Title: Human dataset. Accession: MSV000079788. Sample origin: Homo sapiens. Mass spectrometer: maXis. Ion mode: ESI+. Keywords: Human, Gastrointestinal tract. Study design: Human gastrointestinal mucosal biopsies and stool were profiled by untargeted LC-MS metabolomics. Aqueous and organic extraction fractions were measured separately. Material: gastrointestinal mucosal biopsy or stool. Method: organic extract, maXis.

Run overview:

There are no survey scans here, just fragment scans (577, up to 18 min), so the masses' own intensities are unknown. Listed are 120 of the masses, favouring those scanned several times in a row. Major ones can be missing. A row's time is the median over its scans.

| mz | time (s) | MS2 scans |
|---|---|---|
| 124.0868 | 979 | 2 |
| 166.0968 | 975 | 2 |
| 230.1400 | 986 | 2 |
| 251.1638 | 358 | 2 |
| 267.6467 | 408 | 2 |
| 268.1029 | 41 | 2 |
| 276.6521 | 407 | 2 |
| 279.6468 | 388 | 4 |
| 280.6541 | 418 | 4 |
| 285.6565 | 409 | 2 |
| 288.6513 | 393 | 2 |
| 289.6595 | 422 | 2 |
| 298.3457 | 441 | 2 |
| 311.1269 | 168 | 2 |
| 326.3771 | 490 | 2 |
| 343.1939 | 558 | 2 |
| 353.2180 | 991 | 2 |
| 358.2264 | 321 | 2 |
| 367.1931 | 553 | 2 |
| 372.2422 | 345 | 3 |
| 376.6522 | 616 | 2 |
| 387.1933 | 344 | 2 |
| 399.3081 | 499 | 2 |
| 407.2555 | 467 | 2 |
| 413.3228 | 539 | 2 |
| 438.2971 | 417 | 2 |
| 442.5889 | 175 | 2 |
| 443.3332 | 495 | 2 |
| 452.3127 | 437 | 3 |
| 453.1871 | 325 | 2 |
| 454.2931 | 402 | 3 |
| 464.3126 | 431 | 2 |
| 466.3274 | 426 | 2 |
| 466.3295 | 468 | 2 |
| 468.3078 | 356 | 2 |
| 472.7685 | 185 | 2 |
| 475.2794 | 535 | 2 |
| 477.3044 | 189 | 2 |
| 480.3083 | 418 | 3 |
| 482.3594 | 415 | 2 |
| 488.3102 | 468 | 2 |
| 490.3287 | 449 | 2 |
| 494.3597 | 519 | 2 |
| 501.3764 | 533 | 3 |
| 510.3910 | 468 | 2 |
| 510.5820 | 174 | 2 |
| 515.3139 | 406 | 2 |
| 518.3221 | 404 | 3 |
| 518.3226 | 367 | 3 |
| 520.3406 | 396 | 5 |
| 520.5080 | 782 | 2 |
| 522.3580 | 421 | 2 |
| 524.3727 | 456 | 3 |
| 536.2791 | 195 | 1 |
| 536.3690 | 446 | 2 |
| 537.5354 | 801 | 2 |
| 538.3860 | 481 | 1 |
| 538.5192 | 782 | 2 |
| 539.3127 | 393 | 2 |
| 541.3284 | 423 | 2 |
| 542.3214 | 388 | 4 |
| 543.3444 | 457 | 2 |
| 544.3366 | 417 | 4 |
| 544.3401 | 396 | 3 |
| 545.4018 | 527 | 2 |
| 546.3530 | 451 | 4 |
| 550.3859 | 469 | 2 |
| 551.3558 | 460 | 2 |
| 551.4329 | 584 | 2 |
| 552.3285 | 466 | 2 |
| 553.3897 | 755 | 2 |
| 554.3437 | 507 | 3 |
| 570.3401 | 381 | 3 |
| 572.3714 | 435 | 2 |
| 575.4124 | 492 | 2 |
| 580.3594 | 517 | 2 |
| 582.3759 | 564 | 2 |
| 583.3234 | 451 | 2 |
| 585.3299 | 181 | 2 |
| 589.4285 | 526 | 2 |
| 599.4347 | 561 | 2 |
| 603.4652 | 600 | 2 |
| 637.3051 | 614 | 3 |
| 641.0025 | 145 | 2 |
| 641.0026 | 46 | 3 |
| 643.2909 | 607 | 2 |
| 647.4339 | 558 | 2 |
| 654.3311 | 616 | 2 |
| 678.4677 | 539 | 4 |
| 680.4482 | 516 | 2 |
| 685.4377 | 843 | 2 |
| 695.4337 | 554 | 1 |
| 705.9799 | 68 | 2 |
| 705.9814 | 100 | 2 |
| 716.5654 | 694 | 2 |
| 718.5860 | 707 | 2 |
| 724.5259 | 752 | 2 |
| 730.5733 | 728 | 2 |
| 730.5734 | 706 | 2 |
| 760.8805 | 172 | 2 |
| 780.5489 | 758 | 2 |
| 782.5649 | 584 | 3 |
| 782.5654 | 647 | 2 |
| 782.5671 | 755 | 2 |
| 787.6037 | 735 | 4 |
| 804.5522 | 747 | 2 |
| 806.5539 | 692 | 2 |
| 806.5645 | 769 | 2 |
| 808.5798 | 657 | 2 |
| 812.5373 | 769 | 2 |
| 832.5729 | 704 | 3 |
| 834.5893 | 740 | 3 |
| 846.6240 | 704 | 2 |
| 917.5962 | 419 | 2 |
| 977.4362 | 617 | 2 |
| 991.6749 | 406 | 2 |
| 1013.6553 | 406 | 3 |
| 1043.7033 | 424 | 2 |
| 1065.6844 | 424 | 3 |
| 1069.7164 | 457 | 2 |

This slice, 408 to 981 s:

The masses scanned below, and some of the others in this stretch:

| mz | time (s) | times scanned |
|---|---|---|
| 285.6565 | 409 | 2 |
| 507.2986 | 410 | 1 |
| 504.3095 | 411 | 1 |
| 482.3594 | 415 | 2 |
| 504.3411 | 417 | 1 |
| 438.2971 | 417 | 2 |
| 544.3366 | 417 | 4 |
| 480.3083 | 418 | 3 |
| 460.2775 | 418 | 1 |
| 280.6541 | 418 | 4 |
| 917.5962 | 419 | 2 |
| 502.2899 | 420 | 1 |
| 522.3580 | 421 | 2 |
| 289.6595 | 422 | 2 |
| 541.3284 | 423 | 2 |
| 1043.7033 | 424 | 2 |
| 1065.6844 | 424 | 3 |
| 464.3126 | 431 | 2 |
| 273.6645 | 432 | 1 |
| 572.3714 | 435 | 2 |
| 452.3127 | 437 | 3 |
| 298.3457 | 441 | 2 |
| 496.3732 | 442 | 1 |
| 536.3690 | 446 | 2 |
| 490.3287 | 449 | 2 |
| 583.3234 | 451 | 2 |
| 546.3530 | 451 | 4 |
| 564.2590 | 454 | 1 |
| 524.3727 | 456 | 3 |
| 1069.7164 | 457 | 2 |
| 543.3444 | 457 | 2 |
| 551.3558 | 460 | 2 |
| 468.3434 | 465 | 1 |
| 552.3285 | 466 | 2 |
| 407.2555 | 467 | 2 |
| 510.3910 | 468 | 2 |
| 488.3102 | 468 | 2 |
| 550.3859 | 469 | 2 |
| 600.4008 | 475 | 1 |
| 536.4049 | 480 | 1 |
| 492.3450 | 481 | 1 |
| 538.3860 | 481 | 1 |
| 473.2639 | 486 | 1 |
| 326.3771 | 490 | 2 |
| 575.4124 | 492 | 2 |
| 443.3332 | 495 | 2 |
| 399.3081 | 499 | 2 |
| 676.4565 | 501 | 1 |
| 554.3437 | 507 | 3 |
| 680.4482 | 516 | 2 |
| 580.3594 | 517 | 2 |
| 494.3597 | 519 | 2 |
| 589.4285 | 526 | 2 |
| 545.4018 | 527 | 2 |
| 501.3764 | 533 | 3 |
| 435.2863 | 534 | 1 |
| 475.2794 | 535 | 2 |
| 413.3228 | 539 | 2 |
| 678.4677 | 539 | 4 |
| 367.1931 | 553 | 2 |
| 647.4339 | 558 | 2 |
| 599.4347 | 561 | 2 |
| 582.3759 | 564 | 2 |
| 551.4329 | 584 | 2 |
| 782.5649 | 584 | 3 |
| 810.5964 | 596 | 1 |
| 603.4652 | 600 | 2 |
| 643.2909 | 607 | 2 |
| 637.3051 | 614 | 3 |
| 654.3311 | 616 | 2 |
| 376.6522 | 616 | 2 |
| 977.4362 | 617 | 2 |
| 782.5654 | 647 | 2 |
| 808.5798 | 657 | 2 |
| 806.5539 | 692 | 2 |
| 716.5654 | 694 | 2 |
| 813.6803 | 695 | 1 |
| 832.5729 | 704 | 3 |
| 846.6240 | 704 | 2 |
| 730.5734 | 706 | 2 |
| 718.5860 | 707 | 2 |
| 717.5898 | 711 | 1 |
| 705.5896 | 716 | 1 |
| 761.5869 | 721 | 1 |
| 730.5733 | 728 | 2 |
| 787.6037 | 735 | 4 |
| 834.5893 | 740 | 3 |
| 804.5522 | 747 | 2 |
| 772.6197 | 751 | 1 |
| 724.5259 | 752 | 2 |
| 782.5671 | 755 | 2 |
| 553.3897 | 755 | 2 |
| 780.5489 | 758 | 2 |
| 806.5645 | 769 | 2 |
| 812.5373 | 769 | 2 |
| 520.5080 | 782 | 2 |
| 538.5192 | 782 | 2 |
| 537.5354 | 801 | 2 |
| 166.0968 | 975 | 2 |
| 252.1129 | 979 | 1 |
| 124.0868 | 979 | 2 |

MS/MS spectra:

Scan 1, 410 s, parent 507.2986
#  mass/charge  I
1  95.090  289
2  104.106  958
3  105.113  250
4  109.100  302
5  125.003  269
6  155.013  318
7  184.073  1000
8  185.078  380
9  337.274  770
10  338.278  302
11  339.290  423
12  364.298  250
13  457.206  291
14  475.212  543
Low-mass fragments fit 104.106 C5H14NO+. Possible markers: 104.106 (choline). No formula scored well. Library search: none.

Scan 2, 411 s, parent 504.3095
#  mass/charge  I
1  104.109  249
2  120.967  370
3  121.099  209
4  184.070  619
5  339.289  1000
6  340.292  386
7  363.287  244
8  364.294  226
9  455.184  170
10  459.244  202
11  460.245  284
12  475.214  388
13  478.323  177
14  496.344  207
Best ion formula, uncertain: C23H48NNaO7P+. A better scan would help confirm this.

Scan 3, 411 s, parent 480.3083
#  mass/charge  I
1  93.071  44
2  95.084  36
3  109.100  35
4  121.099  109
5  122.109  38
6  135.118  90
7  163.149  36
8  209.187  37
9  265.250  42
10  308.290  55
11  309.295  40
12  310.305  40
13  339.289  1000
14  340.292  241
Level 3: LPE 18:1 | C23H46NO7P | [M+H]+.
Peak assignments:
  93.071 C7H9+
  265.250 C18H33O+
  339.289 C21H39O3+

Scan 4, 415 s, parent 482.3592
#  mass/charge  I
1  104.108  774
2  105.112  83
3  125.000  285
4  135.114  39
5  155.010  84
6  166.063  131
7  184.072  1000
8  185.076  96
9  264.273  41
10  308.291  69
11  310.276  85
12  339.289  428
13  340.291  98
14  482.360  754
Likely the lipid LPC O-16:0 (C24H52NO6P, [M+H]+).
Peak assignments:
  104.108 C5H14NO+
  125.000 C2H6O4P+
  155.010 C3H8O5P+
  339.289 C21H39O3+
  482.360 C24H53NO6P+ (precursor)

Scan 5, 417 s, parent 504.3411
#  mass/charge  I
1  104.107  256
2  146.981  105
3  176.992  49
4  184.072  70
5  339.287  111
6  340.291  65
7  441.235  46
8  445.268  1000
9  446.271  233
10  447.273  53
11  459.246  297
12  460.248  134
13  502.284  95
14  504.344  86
Appears at about the same time as scan 4, and the two masses fit one molecule, C24H52NO6P, as [M+H]+ there and [M+Na]+ here. The ion is then C24H52NNaO6P+.
Peak assignments:
  104.107 C5H14NO+
  146.981 C2H5NaO4P+
  176.992 C3H7NaO5P+
  445.268 C21H43NaO6P+ (loss of C3H9N)
  504.344 C24H52NNaO6P+ (precursor)

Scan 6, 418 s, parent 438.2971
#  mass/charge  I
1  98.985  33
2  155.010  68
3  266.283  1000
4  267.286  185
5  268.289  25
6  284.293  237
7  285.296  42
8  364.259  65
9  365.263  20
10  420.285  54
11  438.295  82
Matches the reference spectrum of LPE O-16:1: C21H44NO6P, ion [M+H]+. Double-bond position and branching are not determined. Belongs to ether lysophosphatidylethanolamine.
Peak assignments:
  98.985 H4O4P+
  155.010 C3H8O5P+
  266.283 C18H36N+
  284.293 C18H38NO+
  364.259 C18H39NO4P+ (loss of C3H6O2)
  420.285 C21H43NO5P+ (loss of H2O)
  438.295 C21H45NO6P+ (precursor)

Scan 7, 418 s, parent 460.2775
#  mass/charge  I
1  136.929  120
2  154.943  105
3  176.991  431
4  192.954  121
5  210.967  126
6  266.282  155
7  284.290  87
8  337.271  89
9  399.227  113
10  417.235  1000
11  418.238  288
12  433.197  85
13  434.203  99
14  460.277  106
Elutes with scan 6, and together they fit one molecule, C21H44NO6P, as [M+H]+ there and [M+Na]+ here. Tentatively the lipid LPE O-16:1 (C21H44NO6P, [M+Na]+). A better scan would help confirm this.
Peak assignments:
  176.991 C3H7NaO5P+
  266.282 C18H36N+
  337.271 C19H38NaO3+
  399.227 C19H37NaO5P+ (loss of C2H7NO)
  417.235 C19H39NaO6P+ (loss of C2H5N)
  460.277 C21H44NNaO6P+ (precursor)

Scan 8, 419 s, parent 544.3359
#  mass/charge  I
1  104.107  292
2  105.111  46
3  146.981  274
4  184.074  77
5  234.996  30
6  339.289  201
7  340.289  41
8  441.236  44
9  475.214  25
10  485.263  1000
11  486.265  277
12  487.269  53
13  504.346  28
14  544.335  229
Ion formula C26H52NNaO7P+; adduct and structure open. Class: Glycerophospholipids.
Peak assignments:
  104.107 C5H14NO+
  146.981 C2H5NaO4P+
  339.289 C21H39O3+
  441.236 C21H39NaO6P+
  485.263 C23H43NaO7P+ (loss of C3H9N)
  544.335 C26H52NNaO7P+ (precursor)

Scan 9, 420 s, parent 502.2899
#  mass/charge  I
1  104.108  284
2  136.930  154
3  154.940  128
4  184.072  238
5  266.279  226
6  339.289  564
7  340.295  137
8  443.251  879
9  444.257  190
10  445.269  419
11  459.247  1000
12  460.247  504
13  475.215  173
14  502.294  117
Comes out with scan 3, and together they fit one molecule, C23H46NO7P, as [M+H]+ there and [M+Na]+ here. Tentatively the lipid LPE 18:1 (C23H46NO7P, [M+Na]+).
Peak assignments:
  459.247 C21H41NaO7P+ (loss of C2H5N)
  502.294 C23H46NNaO7P+ (precursor)

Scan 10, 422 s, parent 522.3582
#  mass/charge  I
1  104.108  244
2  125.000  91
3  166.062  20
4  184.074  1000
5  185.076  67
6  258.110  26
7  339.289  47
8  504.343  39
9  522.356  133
Lipid LPC 18:1 (C26H52NO7P, [M+H]+), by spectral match. Class: lysophosphatidylcholine.
Peak assignments:
  104.108 C5H14NO+
  125.000 C2H6O4P+
  166.062 C5H13NO3P+
  339.289 C21H39O3+
  504.343 C26H51NO6P+ (loss of H2O)
  522.356 C26H53NO7P+ (precursor)

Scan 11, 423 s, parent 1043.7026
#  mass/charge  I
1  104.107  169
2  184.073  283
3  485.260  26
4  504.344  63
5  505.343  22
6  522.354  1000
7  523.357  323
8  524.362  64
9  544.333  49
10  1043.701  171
Appears at about the same time as scan 10, and the two masses fit one molecule, C26H52NO7P, as [M+H]+ there and [2M+H]+ here. The ion is then C52H105N2O14P2+.

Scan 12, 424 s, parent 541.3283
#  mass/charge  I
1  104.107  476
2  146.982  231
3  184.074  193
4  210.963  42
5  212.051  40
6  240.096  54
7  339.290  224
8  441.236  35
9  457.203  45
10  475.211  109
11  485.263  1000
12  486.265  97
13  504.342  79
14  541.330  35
Mass differences fit C4H8 to 485.263. Low-mass fragments fit 104.107 C5H14NO+. Possible markers: 104.107 (choline). No formula scored well. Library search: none.

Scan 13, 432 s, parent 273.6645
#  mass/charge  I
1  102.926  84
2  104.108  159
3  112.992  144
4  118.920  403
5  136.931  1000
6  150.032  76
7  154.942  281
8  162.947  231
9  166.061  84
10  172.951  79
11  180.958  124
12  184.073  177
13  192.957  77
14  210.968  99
Likely inorganic or metal-containing ion.

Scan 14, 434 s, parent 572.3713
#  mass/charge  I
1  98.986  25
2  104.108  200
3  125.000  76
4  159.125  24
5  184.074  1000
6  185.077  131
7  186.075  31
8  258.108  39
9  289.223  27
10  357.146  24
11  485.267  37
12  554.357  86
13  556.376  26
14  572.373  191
Lipid LPC 22:4 (C30H54NO7P, [M+H]+); chains and positions are not fixed.
Peak assignments:
  125.000 C2H6O4P+
  554.357 C30H53NO6P+ (loss of H2O)
  572.373 C30H55NO7P+ (precursor)

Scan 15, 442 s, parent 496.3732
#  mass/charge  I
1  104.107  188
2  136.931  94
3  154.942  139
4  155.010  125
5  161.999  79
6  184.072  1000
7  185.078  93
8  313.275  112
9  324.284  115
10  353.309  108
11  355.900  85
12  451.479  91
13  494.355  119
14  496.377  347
Best ion formula, uncertain: C25H55NO6P+. Class: Glycerophospholipids.
Peak assignments:
  104.107 C5H14NO+
  155.010 C3H8O5P+
  496.377 C25H55NO6P+ (precursor)

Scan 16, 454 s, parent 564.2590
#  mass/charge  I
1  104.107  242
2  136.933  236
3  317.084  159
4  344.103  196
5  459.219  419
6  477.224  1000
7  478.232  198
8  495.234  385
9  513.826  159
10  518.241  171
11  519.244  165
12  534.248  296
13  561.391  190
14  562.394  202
Mass differences fit CH2O to 534.248. Low-mass fragments fit 104.107 C5H14NO+. Possible markers: 104.107 (choline). No formula scored well. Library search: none.

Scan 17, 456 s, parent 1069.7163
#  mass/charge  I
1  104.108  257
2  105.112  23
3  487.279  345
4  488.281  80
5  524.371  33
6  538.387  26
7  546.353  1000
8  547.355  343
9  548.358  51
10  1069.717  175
Ion formula C52H108N2NaO14P2+; adduct and structure open. Some main peaks are unassigned, so the spectrum may be mixed.

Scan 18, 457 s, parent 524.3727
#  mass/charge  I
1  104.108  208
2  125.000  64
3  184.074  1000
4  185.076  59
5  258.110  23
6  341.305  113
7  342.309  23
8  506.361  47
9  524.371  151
LPC 18:0, C26H54NO7P, [M+H]+; lysophosphatidylcholine by its class-specific fragments. The spectrum gives chain length, not branching or attachment site.
Peak assignments:
  104.108 C5H14NO+
  125.000 C2H6O4P+
  341.305 C21H41O3+
  506.361 C26H53NO6P+ (loss of H2O)
  524.371 C26H55NO7P+ (precursor)

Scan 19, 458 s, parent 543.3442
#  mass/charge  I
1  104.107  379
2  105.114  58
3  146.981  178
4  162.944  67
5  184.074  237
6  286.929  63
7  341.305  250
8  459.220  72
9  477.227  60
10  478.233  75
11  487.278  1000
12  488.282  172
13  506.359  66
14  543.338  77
Low-mass fragments fit 105.114 C3H13N4+, 104.107 C5H14NO+. Possible markers: 104.107 (choline). No formula scored well. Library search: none.

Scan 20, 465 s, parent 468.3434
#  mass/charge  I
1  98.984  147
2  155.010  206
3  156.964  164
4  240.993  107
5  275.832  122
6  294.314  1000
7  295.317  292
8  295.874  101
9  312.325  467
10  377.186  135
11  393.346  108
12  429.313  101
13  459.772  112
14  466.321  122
Best ion formula, uncertain: C23H51NO6P+.
Peak assignments:
  98.984 H4O4P+
  155.010 C3H8O5P+
  294.314 C20H40N+
  312.325 C20H42NO+
  393.346 C22H50O3P+ (loss of CHNO3)

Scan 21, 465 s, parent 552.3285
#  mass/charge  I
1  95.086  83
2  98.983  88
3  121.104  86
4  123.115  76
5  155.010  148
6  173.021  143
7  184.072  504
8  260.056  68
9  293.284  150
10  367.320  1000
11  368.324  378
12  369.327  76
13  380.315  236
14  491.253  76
Tentatively the lipid LPS 20:1 (C26H50NO9P, [M+H]+).
Peak assignments:
  95.086 C7H11+
  98.983 H4O4P+
  155.010 C3H8O5P+
  173.021 C3H10O6P+
  293.284 C20H37O+
  367.320 C23H43O3+
  380.315 C23H42NO3+

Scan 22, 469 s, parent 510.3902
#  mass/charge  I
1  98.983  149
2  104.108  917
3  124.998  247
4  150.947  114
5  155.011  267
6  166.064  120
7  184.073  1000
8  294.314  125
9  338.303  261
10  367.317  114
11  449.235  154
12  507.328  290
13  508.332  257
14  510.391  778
Likely formula C26H56NO6P ([M+H]+, ion C26H57NO6P+). Class: Glycerophospholipids.
Peak assignments:
  98.983 H4O4P+
  104.108 C5H14NO+
  124.998 C2H6O4P+
  294.314 C20H40N+
  367.317 C23H43O3+
  510.391 C26H57NO6P+ (precursor)

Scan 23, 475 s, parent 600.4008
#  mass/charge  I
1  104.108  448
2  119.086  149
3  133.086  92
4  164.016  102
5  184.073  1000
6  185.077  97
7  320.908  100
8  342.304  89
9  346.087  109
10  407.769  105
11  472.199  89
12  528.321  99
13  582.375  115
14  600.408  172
Tentatively the lipid LPC 24:4 (C32H58NO7P, [M+H]+).
Peak assignments:
  104.108 C5H14NO+
  119.086 C9H11+

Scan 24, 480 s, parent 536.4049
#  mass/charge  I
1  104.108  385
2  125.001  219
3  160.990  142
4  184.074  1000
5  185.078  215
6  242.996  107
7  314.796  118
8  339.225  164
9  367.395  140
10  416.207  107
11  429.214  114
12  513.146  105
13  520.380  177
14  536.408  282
Ion formula C28H59NO6P+; adduct and structure open.
Peak assignments:
  104.108 C5H14NO+
  367.395 C25H51O+
  536.408 C28H59NO6P+ (precursor)

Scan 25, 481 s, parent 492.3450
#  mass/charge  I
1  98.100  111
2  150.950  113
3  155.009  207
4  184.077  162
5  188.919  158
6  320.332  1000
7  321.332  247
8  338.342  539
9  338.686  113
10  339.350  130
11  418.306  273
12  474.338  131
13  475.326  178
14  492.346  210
Best ion formula, uncertain: C25H51NO6P+.
Peak assignments:
  155.009 C3H8O5P+
  320.332 C22H42N+
  338.342 C22H44NO+
  418.306 C22H45NO4P+ (loss of C3H6O2)
  492.346 C25H51NO6P+ (precursor)

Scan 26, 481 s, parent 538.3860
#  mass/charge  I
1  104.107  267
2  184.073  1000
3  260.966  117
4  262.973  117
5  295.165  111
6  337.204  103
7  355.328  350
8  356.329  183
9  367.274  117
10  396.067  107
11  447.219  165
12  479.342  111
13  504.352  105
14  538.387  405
Fragments are those of a lysophosphatidylcholine. Mass fits LPC 19:0, C27H56NO7P, as [M+H]+.
Peak assignments:
  104.107 C5H14NO+
  295.165 C13H28O5P+
  356.329 C25H42N+
  538.387 C27H57NO7P+ (precursor)

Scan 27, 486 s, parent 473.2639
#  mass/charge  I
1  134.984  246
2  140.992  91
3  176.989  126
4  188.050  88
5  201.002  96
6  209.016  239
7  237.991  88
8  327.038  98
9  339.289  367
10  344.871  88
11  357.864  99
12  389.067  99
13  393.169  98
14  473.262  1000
Best ion formula, uncertain: C22H43NaO7P+. This ion alone may not settle the call.

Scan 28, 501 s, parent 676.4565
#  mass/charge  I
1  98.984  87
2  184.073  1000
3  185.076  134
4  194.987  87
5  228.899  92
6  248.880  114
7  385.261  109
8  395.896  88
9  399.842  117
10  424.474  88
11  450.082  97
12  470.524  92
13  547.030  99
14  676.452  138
Best ion formula, uncertain: C35H67NO9P+. A better scan would help confirm this.
Peak assignments:
  98.984 H4O4P+
  676.452 C35H67NO9P+ (precursor)

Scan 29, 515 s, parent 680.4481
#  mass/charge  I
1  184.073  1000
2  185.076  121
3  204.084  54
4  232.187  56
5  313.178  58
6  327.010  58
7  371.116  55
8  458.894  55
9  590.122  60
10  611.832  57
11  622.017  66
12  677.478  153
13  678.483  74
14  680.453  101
Likely the lipid PS 28:0 (C34H66NO10P, [M+H]+).

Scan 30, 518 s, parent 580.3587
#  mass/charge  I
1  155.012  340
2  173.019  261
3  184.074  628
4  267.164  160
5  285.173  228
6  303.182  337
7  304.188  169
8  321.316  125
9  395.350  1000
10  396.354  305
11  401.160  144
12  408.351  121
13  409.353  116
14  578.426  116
Best ion formula, uncertain: C28H55NO9P+.
Peak assignments:
  173.019 C3H10O6P+
  304.188 C18H26NO3+
  321.316 C22H41O+
  395.350 C25H47O3+

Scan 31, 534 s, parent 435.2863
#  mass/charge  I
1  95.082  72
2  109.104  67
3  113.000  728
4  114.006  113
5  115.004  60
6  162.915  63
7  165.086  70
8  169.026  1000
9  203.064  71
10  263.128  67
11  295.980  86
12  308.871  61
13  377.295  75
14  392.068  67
Best ion formula, uncertain: C22H44O6P+.
Peak assignments:
  113.000 CH6O4P+
  169.026 C4H10O5P+
Possible structures for C22H45O7P [M+H-H2O]+ (probability):
  CCCCCCCCCCCCCCCCCC(=O)OCC(O)COP(=O)(O)OC, p=20%
  other, p=80%

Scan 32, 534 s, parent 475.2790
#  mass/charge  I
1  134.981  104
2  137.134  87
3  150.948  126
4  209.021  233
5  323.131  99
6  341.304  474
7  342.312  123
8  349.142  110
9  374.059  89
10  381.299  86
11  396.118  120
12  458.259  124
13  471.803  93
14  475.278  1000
Best ion formula, uncertain: C22H45NaO7P+. A better scan would help confirm this.

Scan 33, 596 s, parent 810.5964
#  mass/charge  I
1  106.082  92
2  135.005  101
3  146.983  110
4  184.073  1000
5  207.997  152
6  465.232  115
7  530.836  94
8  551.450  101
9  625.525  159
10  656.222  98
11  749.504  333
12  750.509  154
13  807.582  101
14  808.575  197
Likely formula C46H84NO8P ([M+H]+, ion C46H85NO8P+).

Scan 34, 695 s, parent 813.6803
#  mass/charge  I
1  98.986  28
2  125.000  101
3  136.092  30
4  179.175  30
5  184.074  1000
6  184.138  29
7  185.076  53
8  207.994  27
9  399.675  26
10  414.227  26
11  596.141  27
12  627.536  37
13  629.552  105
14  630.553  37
Likely formula C47H93N2O6P ([M+H]+, ion C47H94N2O6P+). Class: Sphingolipids.
Peak assignments:
  125.000 C2H6O4P+

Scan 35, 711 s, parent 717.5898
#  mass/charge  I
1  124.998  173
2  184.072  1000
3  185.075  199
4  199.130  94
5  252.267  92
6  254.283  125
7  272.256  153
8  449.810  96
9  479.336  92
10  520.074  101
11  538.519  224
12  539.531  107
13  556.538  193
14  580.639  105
Fragments are those of a sphingomyelin. Mass fits SM 35:1;O2, C40H81N2O6P, as [M+H]+.
Peak assignments:
  124.998 C4HN2O3+
  252.267 C17H34N+
  254.283 C17H36N+
  272.256 C16H34NO2+
  538.519 C34H68NO3+
  580.639 C39H82NO+

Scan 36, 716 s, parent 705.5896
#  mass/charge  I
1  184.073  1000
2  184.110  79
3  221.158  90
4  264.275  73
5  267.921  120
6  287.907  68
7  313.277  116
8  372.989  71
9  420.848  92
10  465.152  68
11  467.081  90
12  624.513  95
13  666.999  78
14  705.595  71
SM 34:0;O2, C39H81N2O6P, [M+H]+; sphingomyelin by its class-specific fragments.
Peak assignments:
  624.513 C37H71NO4P+

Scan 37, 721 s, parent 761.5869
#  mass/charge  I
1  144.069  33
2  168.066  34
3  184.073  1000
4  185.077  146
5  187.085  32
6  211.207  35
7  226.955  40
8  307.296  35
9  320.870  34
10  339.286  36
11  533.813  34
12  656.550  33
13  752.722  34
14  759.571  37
Best ion formula, uncertain: C42H83NO8P+. The selected precursor is its M+1 isotope peak.

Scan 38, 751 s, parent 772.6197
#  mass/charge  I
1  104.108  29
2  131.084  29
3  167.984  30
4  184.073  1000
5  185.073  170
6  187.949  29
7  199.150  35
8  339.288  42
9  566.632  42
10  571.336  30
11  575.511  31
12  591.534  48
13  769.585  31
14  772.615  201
[M+H]+ of PC O-36:2, C44H86NO7P (rule-based lipid annotation). Only the total of carbons and double bonds is known.
Peak assignments:
  339.288 C21H39O3+
  591.534 C38H71O4+
  772.615 C44H87NO7P+ (precursor)

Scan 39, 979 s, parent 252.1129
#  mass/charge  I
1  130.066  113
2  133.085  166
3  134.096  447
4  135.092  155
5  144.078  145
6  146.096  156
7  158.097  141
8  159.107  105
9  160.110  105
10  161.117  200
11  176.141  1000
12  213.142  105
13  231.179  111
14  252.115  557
Low-mass fragments fit 158.097 C11H12N+, 146.096 C10H12N+. No formula scored well. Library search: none.

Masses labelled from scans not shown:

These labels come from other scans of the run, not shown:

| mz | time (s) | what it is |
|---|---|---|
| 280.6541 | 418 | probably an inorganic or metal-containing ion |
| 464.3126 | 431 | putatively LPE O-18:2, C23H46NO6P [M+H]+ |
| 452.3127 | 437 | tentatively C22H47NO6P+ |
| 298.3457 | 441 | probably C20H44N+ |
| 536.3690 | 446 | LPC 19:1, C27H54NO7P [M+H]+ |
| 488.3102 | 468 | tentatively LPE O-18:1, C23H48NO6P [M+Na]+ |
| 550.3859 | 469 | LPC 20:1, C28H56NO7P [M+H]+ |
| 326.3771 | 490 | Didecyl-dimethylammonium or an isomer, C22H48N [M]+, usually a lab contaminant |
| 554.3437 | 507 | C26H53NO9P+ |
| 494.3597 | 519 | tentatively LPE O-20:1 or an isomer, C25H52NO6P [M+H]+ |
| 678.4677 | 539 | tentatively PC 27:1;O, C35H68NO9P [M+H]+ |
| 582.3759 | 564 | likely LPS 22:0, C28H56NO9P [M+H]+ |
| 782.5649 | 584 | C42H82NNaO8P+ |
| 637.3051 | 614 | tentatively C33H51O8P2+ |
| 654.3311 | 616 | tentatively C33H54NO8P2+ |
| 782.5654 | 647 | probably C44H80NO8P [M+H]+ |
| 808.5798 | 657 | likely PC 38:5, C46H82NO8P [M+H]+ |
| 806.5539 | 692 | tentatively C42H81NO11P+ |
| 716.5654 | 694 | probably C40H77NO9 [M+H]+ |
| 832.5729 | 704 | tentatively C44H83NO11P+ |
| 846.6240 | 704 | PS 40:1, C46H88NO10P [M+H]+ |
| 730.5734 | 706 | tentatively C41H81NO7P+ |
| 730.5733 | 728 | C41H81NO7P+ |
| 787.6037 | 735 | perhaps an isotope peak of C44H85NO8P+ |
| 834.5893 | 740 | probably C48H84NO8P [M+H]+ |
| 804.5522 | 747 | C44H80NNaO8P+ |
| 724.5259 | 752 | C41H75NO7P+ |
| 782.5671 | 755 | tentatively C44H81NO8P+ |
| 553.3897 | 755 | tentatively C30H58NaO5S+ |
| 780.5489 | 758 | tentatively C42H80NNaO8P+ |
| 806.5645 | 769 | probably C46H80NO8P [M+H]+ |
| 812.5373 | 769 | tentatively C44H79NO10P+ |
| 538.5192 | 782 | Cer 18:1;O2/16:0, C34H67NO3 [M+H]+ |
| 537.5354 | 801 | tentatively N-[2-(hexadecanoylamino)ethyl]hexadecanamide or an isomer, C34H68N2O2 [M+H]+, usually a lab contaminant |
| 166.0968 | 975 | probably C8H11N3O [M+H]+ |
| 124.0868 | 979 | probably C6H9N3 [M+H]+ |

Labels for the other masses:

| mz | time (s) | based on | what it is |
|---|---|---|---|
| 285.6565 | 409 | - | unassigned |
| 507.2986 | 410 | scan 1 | unassigned |
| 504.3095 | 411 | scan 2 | tentatively C23H48NNaO7P+ |
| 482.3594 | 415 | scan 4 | likely LPC O-16:0, C24H52NO6P [M+H]+ |
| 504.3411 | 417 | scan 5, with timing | probably [M+Na]+ of the molecule that gives 482.3594 (likely LPC O-16:0) |
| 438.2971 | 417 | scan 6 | putatively LPE O-16:1, C21H44NO6P [M+H]+ |
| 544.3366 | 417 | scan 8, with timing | probably [M+Na]+ of the molecule that gives 522.3580 (putatively LPC 18:1) |
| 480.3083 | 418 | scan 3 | LPE 18:1, C23H46NO7P [M+H]+ |
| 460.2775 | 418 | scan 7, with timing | probably [M+Na]+ of the molecule that gives 438.2971 (putatively LPE O-16:1) |
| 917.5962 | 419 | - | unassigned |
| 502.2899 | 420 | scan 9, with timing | probably [M+Na]+ of the molecule that gives 480.3083 (LPE 18:1) |
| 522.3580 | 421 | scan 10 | putatively LPC 18:1, C26H52NO7P [M+H]+ |
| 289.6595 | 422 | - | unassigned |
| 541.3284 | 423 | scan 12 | unassigned |
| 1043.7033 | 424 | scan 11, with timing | probably [2M+H]+ of the molecule that gives 522.3580 (putatively LPC 18:1) |
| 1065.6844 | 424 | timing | probably [2M+Na]+ of the molecule that gives 522.3580 (putatively LPC 18:1) |
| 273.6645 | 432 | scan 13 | probably an inorganic or metal-containing ion |
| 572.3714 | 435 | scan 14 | LPC 22:4, C30H54NO7P [M+H]+ |
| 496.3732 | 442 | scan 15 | tentatively C25H55NO6P+ |
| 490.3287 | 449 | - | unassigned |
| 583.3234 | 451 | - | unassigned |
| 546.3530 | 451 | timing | probably [M+Na]+ of the molecule that gives 524.3727 (LPC 18:0) |
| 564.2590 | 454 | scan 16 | unassigned |
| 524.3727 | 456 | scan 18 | LPC 18:0, C26H54NO7P [M+H]+ |
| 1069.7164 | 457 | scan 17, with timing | probably [2M+Na]+ of the molecule that gives 524.3727 (LPC 18:0) |
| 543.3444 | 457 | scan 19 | unassigned |
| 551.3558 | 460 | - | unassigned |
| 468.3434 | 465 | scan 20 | tentatively C23H51NO6P+ |
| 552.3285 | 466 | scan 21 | tentatively LPS 20:1, C26H50NO9P [M+H]+ |
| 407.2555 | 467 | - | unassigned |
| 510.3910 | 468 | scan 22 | probably C26H56NO6P [M+H]+ |
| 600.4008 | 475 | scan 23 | tentatively LPC 24:4, C32H58NO7P [M+H]+ |
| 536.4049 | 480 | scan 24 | C28H59NO6P+ |
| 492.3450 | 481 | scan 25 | tentatively C25H51NO6P+ |
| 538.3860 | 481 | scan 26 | LPC 19:0, C27H56NO7P [M+H]+ |
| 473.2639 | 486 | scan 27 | tentatively C22H43NaO7P+ |
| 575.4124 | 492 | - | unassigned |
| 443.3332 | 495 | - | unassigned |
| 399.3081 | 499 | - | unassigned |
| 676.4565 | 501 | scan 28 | tentatively C35H67NO9P+ |
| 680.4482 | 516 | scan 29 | likely PS 28:0, C34H66NO10P [M+H]+ |
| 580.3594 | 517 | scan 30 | tentatively C28H55NO9P+ |
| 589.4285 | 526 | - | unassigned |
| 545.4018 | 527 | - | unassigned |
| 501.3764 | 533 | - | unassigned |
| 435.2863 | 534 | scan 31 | tentatively C22H44O6P+ |
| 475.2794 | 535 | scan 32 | tentatively C22H45NaO7P+ |
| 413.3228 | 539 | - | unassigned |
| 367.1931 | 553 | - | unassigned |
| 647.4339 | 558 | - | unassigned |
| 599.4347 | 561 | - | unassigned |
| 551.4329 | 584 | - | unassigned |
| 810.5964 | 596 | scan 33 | probably C46H84NO8P [M+H]+ |
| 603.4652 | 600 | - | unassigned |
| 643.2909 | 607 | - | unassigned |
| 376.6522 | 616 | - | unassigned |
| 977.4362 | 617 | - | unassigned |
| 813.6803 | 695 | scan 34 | probably C47H93N2O6P [M+H]+ |
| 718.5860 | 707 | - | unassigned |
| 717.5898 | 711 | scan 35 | SM 35:1;O2, C40H81N2O6P [M+H]+ |
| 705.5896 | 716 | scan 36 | SM 34:0;O2, C39H81N2O6P [M+H]+ |
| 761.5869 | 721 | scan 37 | perhaps an isotope peak of C42H83NO8P+ |
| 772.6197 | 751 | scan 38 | PC O-36:2, C44H86NO7P [M+H]+ |
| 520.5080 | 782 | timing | probably [M+H-H2O]+ of the molecule that gives 538.5192 (Cer 18:1;O2/16:0) |
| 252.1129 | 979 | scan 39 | unassigned |

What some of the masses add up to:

- At 415 s, 2 masses probably come from one molecule, likely LPC O-16:0 (C24H52NO6P): 482.3594 [M+H]+ and 504.3411 [M+Na]+.
- At 417 s, 2 masses probably come from one molecule, putatively LPE O-16:1 (C21H44NO6P): 438.2971 [M+H]+ and 460.2775 [M+Na]+.
- At 418 s, 2 masses probably come from one molecule, LPE 18:1 (C23H46NO7P): 480.3083 [M+H]+ and 502.2899 [M+Na]+.
- At 421 s, 4 masses probably come from one molecule, putatively LPC 18:1 (C26H52NO7P): 522.3580 [M+H]+, 544.3366 [M+Na]+, 1043.7033 [2M+H]+ and 1065.6844 [2M+Na]+.
- At 456 s, 3 masses probably come from one molecule, LPC 18:0 (C26H54NO7P): 524.3727 [M+H]+, 546.3530 [M+Na]+ and 1069.7164 [2M+Na]+.
- At 782 s, 2 masses probably come from one molecule, Cer 18:1;O2/16:0 (C34H67NO3): 538.5192 [M+H]+ and 520.5080 [M+H-H2O]+.